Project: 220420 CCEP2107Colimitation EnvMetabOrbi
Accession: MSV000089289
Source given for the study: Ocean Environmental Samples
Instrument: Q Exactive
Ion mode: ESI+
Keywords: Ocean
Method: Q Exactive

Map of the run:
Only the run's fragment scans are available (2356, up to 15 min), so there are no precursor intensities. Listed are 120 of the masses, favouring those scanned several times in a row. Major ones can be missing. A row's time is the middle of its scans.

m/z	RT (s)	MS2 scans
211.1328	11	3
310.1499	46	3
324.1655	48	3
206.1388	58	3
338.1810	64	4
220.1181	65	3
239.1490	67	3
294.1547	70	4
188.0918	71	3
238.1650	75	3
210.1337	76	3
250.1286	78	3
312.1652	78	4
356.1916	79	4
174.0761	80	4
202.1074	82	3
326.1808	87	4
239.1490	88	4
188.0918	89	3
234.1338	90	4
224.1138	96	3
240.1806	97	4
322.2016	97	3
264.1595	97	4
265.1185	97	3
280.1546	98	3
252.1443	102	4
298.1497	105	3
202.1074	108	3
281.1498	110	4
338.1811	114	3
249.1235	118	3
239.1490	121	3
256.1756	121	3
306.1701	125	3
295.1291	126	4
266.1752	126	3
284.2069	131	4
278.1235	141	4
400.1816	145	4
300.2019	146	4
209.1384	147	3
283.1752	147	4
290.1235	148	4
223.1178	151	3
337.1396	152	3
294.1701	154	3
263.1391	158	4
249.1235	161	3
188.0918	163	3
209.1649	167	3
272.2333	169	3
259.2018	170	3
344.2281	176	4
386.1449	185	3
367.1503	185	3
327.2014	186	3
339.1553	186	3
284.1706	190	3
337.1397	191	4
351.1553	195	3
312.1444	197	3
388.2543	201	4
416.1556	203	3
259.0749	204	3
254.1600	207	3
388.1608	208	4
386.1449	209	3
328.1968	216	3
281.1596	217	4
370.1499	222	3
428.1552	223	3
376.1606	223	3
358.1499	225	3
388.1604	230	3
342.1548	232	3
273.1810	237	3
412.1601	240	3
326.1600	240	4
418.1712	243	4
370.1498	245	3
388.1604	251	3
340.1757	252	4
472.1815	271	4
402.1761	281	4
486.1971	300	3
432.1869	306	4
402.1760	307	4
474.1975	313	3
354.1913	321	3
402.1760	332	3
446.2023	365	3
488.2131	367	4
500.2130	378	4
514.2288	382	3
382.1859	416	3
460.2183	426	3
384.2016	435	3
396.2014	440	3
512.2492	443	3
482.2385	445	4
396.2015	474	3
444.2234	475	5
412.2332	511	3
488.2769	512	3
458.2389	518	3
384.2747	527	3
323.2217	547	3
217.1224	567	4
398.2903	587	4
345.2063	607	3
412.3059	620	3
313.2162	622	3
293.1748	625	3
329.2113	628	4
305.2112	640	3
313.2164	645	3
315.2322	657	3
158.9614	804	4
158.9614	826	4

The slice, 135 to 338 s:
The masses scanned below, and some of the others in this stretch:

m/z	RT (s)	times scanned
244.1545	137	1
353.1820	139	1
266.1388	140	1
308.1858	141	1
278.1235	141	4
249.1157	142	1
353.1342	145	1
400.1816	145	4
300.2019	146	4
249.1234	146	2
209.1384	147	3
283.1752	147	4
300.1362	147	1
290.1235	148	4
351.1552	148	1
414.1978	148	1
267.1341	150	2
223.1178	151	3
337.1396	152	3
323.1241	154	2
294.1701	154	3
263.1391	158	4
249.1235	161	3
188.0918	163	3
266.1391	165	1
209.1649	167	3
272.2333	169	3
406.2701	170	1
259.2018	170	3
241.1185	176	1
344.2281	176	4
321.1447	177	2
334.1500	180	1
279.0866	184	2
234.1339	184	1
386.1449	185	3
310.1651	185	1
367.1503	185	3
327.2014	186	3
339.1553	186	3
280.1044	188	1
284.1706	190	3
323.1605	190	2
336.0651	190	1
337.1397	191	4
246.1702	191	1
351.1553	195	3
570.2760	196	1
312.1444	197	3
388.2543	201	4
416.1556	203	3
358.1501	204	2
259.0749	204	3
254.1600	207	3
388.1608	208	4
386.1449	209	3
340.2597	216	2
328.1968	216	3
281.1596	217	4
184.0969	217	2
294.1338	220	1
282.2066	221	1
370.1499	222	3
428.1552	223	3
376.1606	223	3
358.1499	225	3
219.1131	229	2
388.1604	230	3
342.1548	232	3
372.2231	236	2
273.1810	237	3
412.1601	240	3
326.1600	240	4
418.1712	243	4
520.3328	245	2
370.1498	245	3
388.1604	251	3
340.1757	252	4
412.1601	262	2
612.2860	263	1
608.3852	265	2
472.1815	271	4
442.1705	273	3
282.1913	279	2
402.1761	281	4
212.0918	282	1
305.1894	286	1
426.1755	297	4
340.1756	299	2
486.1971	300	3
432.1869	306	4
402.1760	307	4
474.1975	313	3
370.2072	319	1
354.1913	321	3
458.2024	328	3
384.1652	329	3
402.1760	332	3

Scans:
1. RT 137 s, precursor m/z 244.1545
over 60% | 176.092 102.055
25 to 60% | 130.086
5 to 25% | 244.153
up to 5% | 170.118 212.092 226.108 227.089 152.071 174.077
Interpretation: Ion formula C12H22NO4+; adduct and structure open. Likely class: Carboxylic acids and derivatives.
Fragment ions:
- 102.055 C4H8NO2+ (C8H14O2 lost)
- 130.086 C6H12NO2+ (C6H10O2 lost)
- 176.092 C7H14NO4+ (C5H8 lost)
- 244.153 C12H22NO4+ (precursor)

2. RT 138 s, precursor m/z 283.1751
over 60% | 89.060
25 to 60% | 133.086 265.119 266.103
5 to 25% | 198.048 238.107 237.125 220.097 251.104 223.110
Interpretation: By mass alone: 133.086 C6H13O3+, 89.060 C4H9O2+. Commonly read as 133.086 (polyethylene glycol unit), 89.060 (polyethylene glycol unit), though other structures fit.

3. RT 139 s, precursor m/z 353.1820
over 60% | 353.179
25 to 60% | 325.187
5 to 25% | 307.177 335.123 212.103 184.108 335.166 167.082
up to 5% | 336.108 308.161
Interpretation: Losses from the precursor: CO to 325.187, CH3NO to 308.161, CH2O2 to 307.177. By mass alone: 167.082 C8H11N2O2+.

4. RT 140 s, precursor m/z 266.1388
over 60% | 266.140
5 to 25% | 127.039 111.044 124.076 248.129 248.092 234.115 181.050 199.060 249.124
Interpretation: Ion formula C14H20NO4+; adduct and structure open.
Fragment ions:
- 111.044 C6H7O2+ (C8H13NO2 lost)
- 124.076 C7H10NO+ (C7H10O3 lost)
- 127.039 C6H7O3+ (C8H13NO lost)
- 181.050 C9H9O4+ (C5H11N lost)
- 248.129 C14H18NO3+ (H2O lost)
- 266.140 C14H20NO4+ (precursor)

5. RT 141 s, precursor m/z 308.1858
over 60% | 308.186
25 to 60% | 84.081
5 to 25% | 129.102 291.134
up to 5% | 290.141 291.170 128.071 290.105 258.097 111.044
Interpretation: Best ion formula, uncertain: C17H26NO4+.
Fragment ions:
- 84.081 C5H10N+
- 111.044 C6H7O2+ (C11H19NO2 lost)
- 128.071 C6H10NO2+ (C11H16O2 lost)
- 308.186 C17H26NO4+ (precursor)

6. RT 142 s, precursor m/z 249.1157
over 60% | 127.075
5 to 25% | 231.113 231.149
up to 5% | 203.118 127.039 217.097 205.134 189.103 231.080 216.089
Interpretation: Ranked ion formulas (unconfirmed): C11H21O4S+ 0.40. By mass alone: 127.075 C7H11O2+.

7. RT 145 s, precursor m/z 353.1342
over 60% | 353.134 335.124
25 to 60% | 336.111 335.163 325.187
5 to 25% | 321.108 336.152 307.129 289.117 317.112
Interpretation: Best ion formula, uncertain: C16H21N2O7+.
Fragment ions:
- 289.117 C12H19NO7+•
- 307.129 C15H19N2O5+ (CH2O2 lost)
- 321.108 C15H17N2O6+ (CH4O lost)
- 335.124 C16H19N2O6+ (H2O lost)
- 353.134 C16H21N2O7+ (precursor)

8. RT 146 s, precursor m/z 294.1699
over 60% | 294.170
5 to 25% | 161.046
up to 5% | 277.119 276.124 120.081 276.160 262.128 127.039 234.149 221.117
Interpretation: Ion formula C16H24NO4+; adduct and structure open. A better scan would help confirm this.
Fragment ions:
- 120.081 C8H10N+ (C8H14O4 lost)
- 127.039 C6H7O3+ (C10H17NO lost)
- 221.117 C13H17O3+ (C3H7NO lost)
- 234.149 C14H20NO2+ (C2H4O2 lost)
- 276.160 C16H22NO3+ (H2O lost)
- 294.170 C16H24NO4+ (precursor)

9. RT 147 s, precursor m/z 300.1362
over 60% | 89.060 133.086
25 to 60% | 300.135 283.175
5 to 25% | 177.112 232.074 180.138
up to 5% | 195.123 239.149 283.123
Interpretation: By mass alone: 133.086 C6H13O3+, 89.060 C4H9O2+. Commonly read as 133.086 (polyethylene glycol unit), 89.060 (polyethylene glycol unit), though other structures fit.

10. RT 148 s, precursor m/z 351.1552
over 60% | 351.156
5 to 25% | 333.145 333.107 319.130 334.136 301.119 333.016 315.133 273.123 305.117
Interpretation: Best ion formula, uncertain: C17H23N2O6+.
Fragment ions:
- 273.123 C15H17N2O3+ (C2H6O3 lost)
- 301.119 C16H17N2O4+
- 319.130 C16H19N2O5+ (CH4O lost)
- 333.145 C17H21N2O5+ (H2O lost)
- 351.156 C17H23N2O6+ (precursor)

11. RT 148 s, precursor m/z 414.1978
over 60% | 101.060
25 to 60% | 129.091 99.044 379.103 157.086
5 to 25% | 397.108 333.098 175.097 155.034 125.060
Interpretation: Best ion formula, uncertain: C16H32NO11+.
Fragment ions:
- 99.044 C5H7O2+
- 101.060 C5H9O2+
- 125.060 C7H9O2+
- 129.091 C7H13O2+
- 155.034 C7H7O4+
- 157.086 C8H13O3+
- 175.097 C8H15O4+

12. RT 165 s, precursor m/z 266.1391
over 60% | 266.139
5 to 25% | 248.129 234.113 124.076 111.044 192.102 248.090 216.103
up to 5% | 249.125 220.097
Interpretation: Ion formula C14H20NO4+; adduct and structure open.
Fragment ions:
- 111.044 C6H7O2+ (C8H13NO2 lost)
- 124.076 C7H10NO+ (C7H10O3 lost)
- 192.102 C11H14NO2+ (C3H6O2 lost)
- 216.103 C13H14NO2+
- 220.097 C12H14NO3+ (C2H6O lost)
- 234.113 C13H16NO3+ (CH4O lost)
- 248.129 C14H18NO3+ (H2O lost)
- 266.139 C14H20NO4+ (precursor)

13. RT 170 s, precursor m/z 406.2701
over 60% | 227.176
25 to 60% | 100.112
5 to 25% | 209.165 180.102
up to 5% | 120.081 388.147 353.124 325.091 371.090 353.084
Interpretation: Ion C22H36N3O4+, likely [M+H]+ of C22H35N3O4; structure open. Likely class: Carboxylic acids and derivatives.
Fragment ions:
- 100.112 C6H14N+
- 120.081 C8H10N+
- 180.102 C10H14NO2+
- 209.165 C12H21N2O+ (C10H15NO3 lost)
- 227.176 C12H23N2O2+ (C10H13NO2 lost)

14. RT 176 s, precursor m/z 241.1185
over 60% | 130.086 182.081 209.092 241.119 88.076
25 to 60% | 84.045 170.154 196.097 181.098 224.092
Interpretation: Ion formula C11H17N2O4+; adduct and structure open.
Fragment ions:
- 84.045 C4H6NO+ (C7H11NO3 lost)
- 88.076 C4H10NO+ (C7H7NO3 lost)
- 130.086 C6H12NO2+ (C5H5NO2 lost)
- 181.098 C9H13N2O2+ (C2H4O2 lost)
- 182.081 C9H12NO3+ (C2H5NO lost)
- 196.097 C10H14NO3+ (CH3NO lost)
- 209.092 C10H13N2O3+ (CH4O lost)
- 224.092 C11H14NO4+ (NH3 lost)
- 241.119 C11H17N2O4+ (precursor)

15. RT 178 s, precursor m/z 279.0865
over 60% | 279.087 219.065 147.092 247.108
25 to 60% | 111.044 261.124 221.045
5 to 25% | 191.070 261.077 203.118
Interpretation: Best ion formula, uncertain: C14H15O6+.

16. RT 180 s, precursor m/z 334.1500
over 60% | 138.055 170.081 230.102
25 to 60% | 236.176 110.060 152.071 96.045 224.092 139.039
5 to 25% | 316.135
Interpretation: Ion C14H24NO8+, likely [M+H]+ of C14H23NO8; structure open.
Fragment ions:
- 96.045 C5H6NO+
- 110.060 C6H8NO+
- 138.055 C7H8NO2+ (C7H16O6 lost)
- 139.039 C7H7O3+ (C7H17NO5 lost)
- 152.071 C8H10NO2+ (C6H14O6 lost)
- 170.081 C8H12NO3+ (C6H12O5 lost)
- 224.092 C11H14NO4+
- 230.102 C10H16NO5+ (C4H8O3 lost)

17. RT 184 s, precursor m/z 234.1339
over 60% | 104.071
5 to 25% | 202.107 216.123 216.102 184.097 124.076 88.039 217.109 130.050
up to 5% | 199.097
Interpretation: Tentatively Methyl pantothenate, COC(=O)CCNC(=O)C(O)C(C)(C)CO (C10H19NO5, [M+H]+). Likely class: Carboxylic acids and derivatives.
Fragment ions:
- 88.039 C3H6NO2+ (C7H14O3 lost)
- 104.071 C4H10NO2+ (C6H10O3 lost)
- 124.076 C7H10NO+
- 130.050 C5H8NO3+ (C5H12O2 lost)
- 184.097 C9H14NO3+
- 199.097 C10H15O4+ (H2O + NH3 lost)
- 202.107 C9H16NO4+ (CH4O lost)
- 216.123 C10H18NO4+ (H2O lost)
Ranked candidates for C10H19NO5 [M+H]+:
- Methyl pantothenate, COC(=O)CCNC(=O)C(O)C(C)(C)CO (0.61)
- not listed (0.39)

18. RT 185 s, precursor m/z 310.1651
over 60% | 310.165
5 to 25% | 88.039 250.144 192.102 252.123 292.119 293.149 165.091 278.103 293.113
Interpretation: Ion formula C16H24NO5+; adduct and structure open.
Fragment ions:
- 88.039 C3H6NO2+
- 165.091 C10H13O2+ (C6H11NO3 lost)
- 192.102 C11H14NO2+ (C5H10O3 lost)
- 250.144 C14H20NO3+ (C2H4O2 lost)
- 252.123 C13H18NO4+ (C3H6O lost)
- 310.165 C16H24NO5+ (precursor)

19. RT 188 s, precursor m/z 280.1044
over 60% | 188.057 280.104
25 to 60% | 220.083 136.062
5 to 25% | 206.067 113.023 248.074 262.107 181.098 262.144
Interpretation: Ion C11H14N5O4+, likely [M+H]+ of C11H13N5O4; structure open. Likely class: Carboxylic acids and derivatives.
Fragment ions:
- 113.023 C5H5O3+ (C6H9N5O lost)
- 136.062 C5H6N5+ (C6H8O4 lost)
- 181.098 C9H13N2O2+ (C2HN3O2 lost)
- 188.057 C8H6N5O+ (C3H8O3 lost)
- 206.067 C8H8N5O2+ (C3H6O2 lost)
- 220.083 C9H10N5O2+ (C2H4O2 lost)
- 280.104 C11H14N5O4+ (precursor)
Ranked candidates for C11H13N5O4 [M+H]+:
- COC(=O)CC(Nc1ncnc2nc[nH]c12)C(=O)OC (in silico) (0.17)
- not listed (0.83)

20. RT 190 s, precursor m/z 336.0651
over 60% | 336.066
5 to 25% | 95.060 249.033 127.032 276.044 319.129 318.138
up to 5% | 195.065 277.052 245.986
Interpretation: Best ion formula, uncertain: C14H14N3O5S+.
Fragment ions:
- 95.060 C5H7N2+
- 127.032 C5H7N2S+
- 195.065 C10H11O4+ (C4H3N3OS lost)
- 249.033 C11H9N2O3S+ (C3H5NO2 lost)
- 276.044 C12H10N3O3S+ (C2H4O2 lost)
- 336.066 C14H14N3O5S+ (precursor)

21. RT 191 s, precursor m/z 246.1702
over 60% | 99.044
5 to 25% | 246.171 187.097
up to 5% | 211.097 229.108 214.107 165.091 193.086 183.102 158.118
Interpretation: Ion formula C12H24NO4+; adduct and structure open. Likely class: Fatty Acyls.
Fragment ions:
- 99.044 C5H7O2+ (C7H17NO2 lost)
- 187.097 C9H15O4+ (C3H9N lost)
- 246.171 C12H24NO4+ (precursor)

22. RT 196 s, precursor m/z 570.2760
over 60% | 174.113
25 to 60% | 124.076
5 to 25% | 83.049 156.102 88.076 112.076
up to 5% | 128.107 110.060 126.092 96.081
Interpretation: The ion is best explained as C24H44NO14+.
Fragment ions:
- 83.049 C5H7O+
- 156.102 C8H14NO2+
- 174.113 C8H16NO3+

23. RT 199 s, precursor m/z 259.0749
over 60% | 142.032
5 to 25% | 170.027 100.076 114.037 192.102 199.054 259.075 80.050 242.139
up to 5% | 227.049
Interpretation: Best ion formula, uncertain: C10H15N2O4S+. Likely class: Carboxylic acids and derivatives.
Fragment ions:
- 80.050 C5H6N+ (C5H9NO4S lost)
- 100.076 C5H10NO+ (C5H5NO3S lost)
- 114.037 C5H8NS+ (C5H7NO4 lost)
- 142.032 C6H8NOS+ (C4H7NO3 lost)
- 170.027 C7H8NO2S+ (C3H7NO2 lost)
- 199.054 C8H11N2O2S+ (C2H4O2 lost)
- 227.049 C9H11N2O3S+ (CH4O lost)
- 259.075 C10H15N2O4S+ (precursor)

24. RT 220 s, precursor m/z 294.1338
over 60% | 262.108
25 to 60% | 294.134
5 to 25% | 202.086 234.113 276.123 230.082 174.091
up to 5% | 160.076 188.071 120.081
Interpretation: Ion C15H20NO5+, likely [M+H]+ of C15H19NO5; structure open.
Fragment ions:
- 160.076 C10H10NO+ (C5H10O4 lost)
- 174.091 C11H12NO+ (C4H8O4 lost)
- 188.071 C11H10NO2+ (C4H10O3 lost)
- 202.086 C12H12NO2+ (C3H8O3 lost)
- 230.082 C13H12NO3+
- 234.113 C13H16NO3+ (C2H4O2 lost)
- 262.108 C14H16NO4+ (CH4O lost)
- 276.123 C15H18NO4+ (H2O lost)
- 294.134 C15H20NO5+ (precursor)

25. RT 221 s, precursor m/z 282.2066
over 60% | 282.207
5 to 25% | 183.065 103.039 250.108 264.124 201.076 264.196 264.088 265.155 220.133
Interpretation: Best ion formula, uncertain: C16H28NO3+.

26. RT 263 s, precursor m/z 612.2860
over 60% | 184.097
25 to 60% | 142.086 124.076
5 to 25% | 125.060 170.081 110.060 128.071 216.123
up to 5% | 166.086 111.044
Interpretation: Best ion formula, uncertain: C26H46NO15+. Likely class: Organooxygen compounds.
Fragment ions:
- 110.060 C6H8NO+
- 124.076 C7H10NO+
- 125.060 C7H9O2+
- 128.071 C6H10NO2+
- 142.086 C7H12NO2+
- 166.086 C9H12NO2+
- 170.081 C8H12NO3+
- 184.097 C9H14NO3+
- 216.123 C10H18NO4+

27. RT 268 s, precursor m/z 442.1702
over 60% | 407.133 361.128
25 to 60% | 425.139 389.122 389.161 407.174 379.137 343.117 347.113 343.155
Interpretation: Ion C20H28NO10+, likely [M+NH4]+ of C20H24O10; structure open.
Fragment ions:
- 343.117 C19H19O6+
- 347.113 C18H19O7+
- 361.128 C19H21O7+
- 407.133 C20H23O9+ (H2O + NH3 lost)

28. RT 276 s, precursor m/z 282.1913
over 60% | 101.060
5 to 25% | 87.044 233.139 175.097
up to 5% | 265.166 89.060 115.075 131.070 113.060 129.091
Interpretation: Ion C12H28NO6+, likely [M+NH4]+ of C12H24O6; structure open.
Fragment ions:
- 87.044 C4H7O2+
- 89.060 C4H9O2+ (C8H19NO4 lost)
- 101.060 C5H9O2+
- 233.139 C11H21O5+
- 265.166 C12H25O6+ (NH3 lost)

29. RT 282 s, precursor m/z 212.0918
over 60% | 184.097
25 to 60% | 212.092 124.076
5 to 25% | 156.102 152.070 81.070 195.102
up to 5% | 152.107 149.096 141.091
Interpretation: Ion formula C10H14NO4+; adduct and structure open.
Fragment ions:
- 81.070 C6H9+ (C4H5NO4 lost)
- 124.076 C7H10NO+ (C3H4O3 lost)
- 141.091 C8H13O2+ (C2HNO2 lost)
- 152.070 C8H10NO2+ (C2H4O2 lost)
- 156.102 C8H14NO2+ (C2O2 lost)
- 184.097 C9H14NO3+ (CO lost)
- 212.092 C10H14NO4+ (precursor)

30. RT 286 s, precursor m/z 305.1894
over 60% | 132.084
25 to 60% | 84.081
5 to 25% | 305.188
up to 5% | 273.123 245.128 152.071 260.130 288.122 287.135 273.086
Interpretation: Ranked ion formulas (unconfirmed): C14H29N2O3S+ 0.29. By mass alone: 84.081 C5H10N+. Commonly read as 84.081 (lysine or pipecolate immonium), though other structures fit.

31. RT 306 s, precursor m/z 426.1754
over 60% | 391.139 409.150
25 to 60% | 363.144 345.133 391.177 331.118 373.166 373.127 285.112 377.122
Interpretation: Ion C20H28NO9+, likely [M+NH4]+ of C20H24O9; structure open.
Fragment ions:
- 285.112 C17H17O4+
- 331.118 C18H19O6+
- 345.133 C19H21O6+
- 363.144 C19H23O7+ (CH5NO2 lost)
- 373.127 C20H21O7+ (2 H2O + NH3 lost)
- 391.139 C20H23O8+ (H2O + NH3 lost)
- 409.150 C20H25O9+ (NH3 lost)

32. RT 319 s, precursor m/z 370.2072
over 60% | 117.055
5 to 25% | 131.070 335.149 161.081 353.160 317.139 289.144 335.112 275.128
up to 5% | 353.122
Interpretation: Ion C15H32NO9+, likely [M+NH4]+ of C15H28O9; structure open.
Fragment ions:
- 117.055 C5H9O3+
- 131.070 C6H11O3+
- 161.081 C7H13O4+
Ranked candidates for C15H28O9 [M+NH4]+:
- COC(=O)CCOCCOCCOCCOCCOCCC(=O)O (0.09)
- COC(=O)CCOCCOCCOCCOCCOCC(=O)OC (0.04)
- not listed (0.87)

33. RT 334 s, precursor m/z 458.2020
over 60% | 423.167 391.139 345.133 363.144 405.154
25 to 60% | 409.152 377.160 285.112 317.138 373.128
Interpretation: Ion C21H32NO10+, likely [M+NH4]+ of C21H28O10; structure open.
Fragment ions:
- 317.138 C18H21O5+
- 345.133 C19H21O6+
- 363.144 C19H23O7+
- 373.128 C20H21O7+
- 377.160 C20H25O7+
- 391.139 C20H23O8+
- 405.154 C21H25O8+ (2 H2O + NH3 lost)

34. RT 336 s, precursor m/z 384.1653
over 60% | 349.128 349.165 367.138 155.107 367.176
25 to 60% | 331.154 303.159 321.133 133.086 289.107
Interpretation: Ion formula C18H26NO8+; adduct and structure open.
Fragment ions:
- 133.086 C6H13O3+
- 155.107 C9H15O2+
- 289.107 C16H17O5+
- 321.133 C17H21O6+ (CH5NO2 lost)
- 349.128 C18H21O7+ (H2O + NH3 lost)
- 367.138 C18H23O8+ (NH3 lost)

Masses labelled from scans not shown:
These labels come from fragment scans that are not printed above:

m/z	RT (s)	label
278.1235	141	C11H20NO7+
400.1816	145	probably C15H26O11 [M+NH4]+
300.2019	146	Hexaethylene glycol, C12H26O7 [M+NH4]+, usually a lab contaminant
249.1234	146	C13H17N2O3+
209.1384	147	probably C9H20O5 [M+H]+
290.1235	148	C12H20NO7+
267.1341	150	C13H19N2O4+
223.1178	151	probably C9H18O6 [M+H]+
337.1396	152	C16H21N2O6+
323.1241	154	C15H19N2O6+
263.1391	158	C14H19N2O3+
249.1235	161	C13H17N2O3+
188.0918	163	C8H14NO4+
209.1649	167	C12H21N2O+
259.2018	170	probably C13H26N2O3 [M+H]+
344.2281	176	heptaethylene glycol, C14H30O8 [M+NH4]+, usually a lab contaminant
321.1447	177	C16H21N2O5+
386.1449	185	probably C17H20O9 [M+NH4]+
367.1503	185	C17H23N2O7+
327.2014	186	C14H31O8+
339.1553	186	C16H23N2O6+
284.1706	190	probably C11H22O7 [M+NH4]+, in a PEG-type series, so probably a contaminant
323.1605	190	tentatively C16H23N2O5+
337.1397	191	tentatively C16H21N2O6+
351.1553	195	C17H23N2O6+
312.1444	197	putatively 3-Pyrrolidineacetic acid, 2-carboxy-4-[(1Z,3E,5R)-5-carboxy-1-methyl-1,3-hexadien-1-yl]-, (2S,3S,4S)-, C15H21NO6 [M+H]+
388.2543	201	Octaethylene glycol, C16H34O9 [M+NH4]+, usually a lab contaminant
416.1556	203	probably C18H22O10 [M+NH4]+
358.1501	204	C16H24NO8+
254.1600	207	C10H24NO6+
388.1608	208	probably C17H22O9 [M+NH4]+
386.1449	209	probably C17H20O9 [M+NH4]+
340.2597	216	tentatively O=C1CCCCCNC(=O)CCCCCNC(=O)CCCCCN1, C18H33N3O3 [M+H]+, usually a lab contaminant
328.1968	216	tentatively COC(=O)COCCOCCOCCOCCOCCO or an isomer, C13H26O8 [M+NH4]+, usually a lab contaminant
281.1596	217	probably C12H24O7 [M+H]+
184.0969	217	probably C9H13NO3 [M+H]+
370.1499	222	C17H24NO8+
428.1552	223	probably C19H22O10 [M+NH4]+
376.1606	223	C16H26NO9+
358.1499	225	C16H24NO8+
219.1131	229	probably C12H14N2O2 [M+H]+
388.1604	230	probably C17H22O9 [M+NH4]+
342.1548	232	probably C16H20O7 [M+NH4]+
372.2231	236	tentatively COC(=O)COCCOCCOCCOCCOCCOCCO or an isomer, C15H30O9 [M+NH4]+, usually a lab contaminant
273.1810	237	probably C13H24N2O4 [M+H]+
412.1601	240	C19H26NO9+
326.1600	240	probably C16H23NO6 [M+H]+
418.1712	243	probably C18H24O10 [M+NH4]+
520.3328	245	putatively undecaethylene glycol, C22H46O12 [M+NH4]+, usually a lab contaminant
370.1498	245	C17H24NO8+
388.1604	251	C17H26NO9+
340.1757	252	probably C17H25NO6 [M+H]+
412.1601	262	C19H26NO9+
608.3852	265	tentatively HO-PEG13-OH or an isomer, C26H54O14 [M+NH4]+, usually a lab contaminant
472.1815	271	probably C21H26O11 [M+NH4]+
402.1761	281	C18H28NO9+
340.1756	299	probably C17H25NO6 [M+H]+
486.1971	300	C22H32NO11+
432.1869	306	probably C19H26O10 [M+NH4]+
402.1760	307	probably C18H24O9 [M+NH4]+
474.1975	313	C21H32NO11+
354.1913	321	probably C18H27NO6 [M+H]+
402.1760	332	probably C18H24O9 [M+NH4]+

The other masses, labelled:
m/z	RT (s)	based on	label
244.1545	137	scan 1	C12H22NO4+
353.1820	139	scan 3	unassigned
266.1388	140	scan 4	C14H20NO4+
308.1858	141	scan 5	tentatively C17H26NO4+
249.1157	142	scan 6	unassigned
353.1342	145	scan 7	tentatively C16H21N2O7+
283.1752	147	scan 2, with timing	probably [M+H]+ of the molecule that gives 300.2019 (Hexaethylene glycol), usually a lab contaminant
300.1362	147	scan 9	unassigned
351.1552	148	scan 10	tentatively C17H23N2O6+
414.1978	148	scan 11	tentatively C16H32NO11+
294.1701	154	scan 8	probably C16H24NO4+
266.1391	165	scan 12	C14H20NO4+
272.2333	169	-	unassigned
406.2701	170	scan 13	probably C22H35N3O4 [M+H]+
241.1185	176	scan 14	C11H17N2O4+
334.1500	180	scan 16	probably C14H23NO8 [M+H]+
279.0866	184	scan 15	tentatively C14H15O6+
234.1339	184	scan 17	tentatively Methyl pantothenate, C10H19NO5 [M+H]+
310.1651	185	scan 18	C16H24NO5+
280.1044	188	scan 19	probably C11H13N5O4 [M+H]+
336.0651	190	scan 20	tentatively C14H14N3O5S+
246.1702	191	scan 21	C12H24NO4+
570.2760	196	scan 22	C24H44NO14+
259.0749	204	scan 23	tentatively C10H15N2O4S+
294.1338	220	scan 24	probably C15H19NO5 [M+H]+
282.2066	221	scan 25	tentatively C16H28NO3+
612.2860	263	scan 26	tentatively C26H46NO15+
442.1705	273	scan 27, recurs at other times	probably C20H24O10 [M+NH4]+ (perhaps background, or a peak's tail)
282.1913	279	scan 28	probably C12H24O6 [M+NH4]+
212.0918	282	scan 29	C10H14NO4+
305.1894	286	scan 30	unassigned
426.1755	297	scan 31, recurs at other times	probably C20H24O9 [M+NH4]+ (perhaps background, or a peak's tail)
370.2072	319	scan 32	probably C15H28O9 [M+NH4]+
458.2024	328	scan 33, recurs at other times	probably C21H28O10 [M+NH4]+ (perhaps background, or a peak's tail)
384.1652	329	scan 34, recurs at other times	C18H26NO8+ (perhaps background, or a peak's tail)

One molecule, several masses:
- At 146 s, 2 masses probably come from one molecule, Hexaethylene glycol (C12H26O7), usually a lab contaminant: 300.2019 [M+NH4]+ and 283.1752 [M+H]+.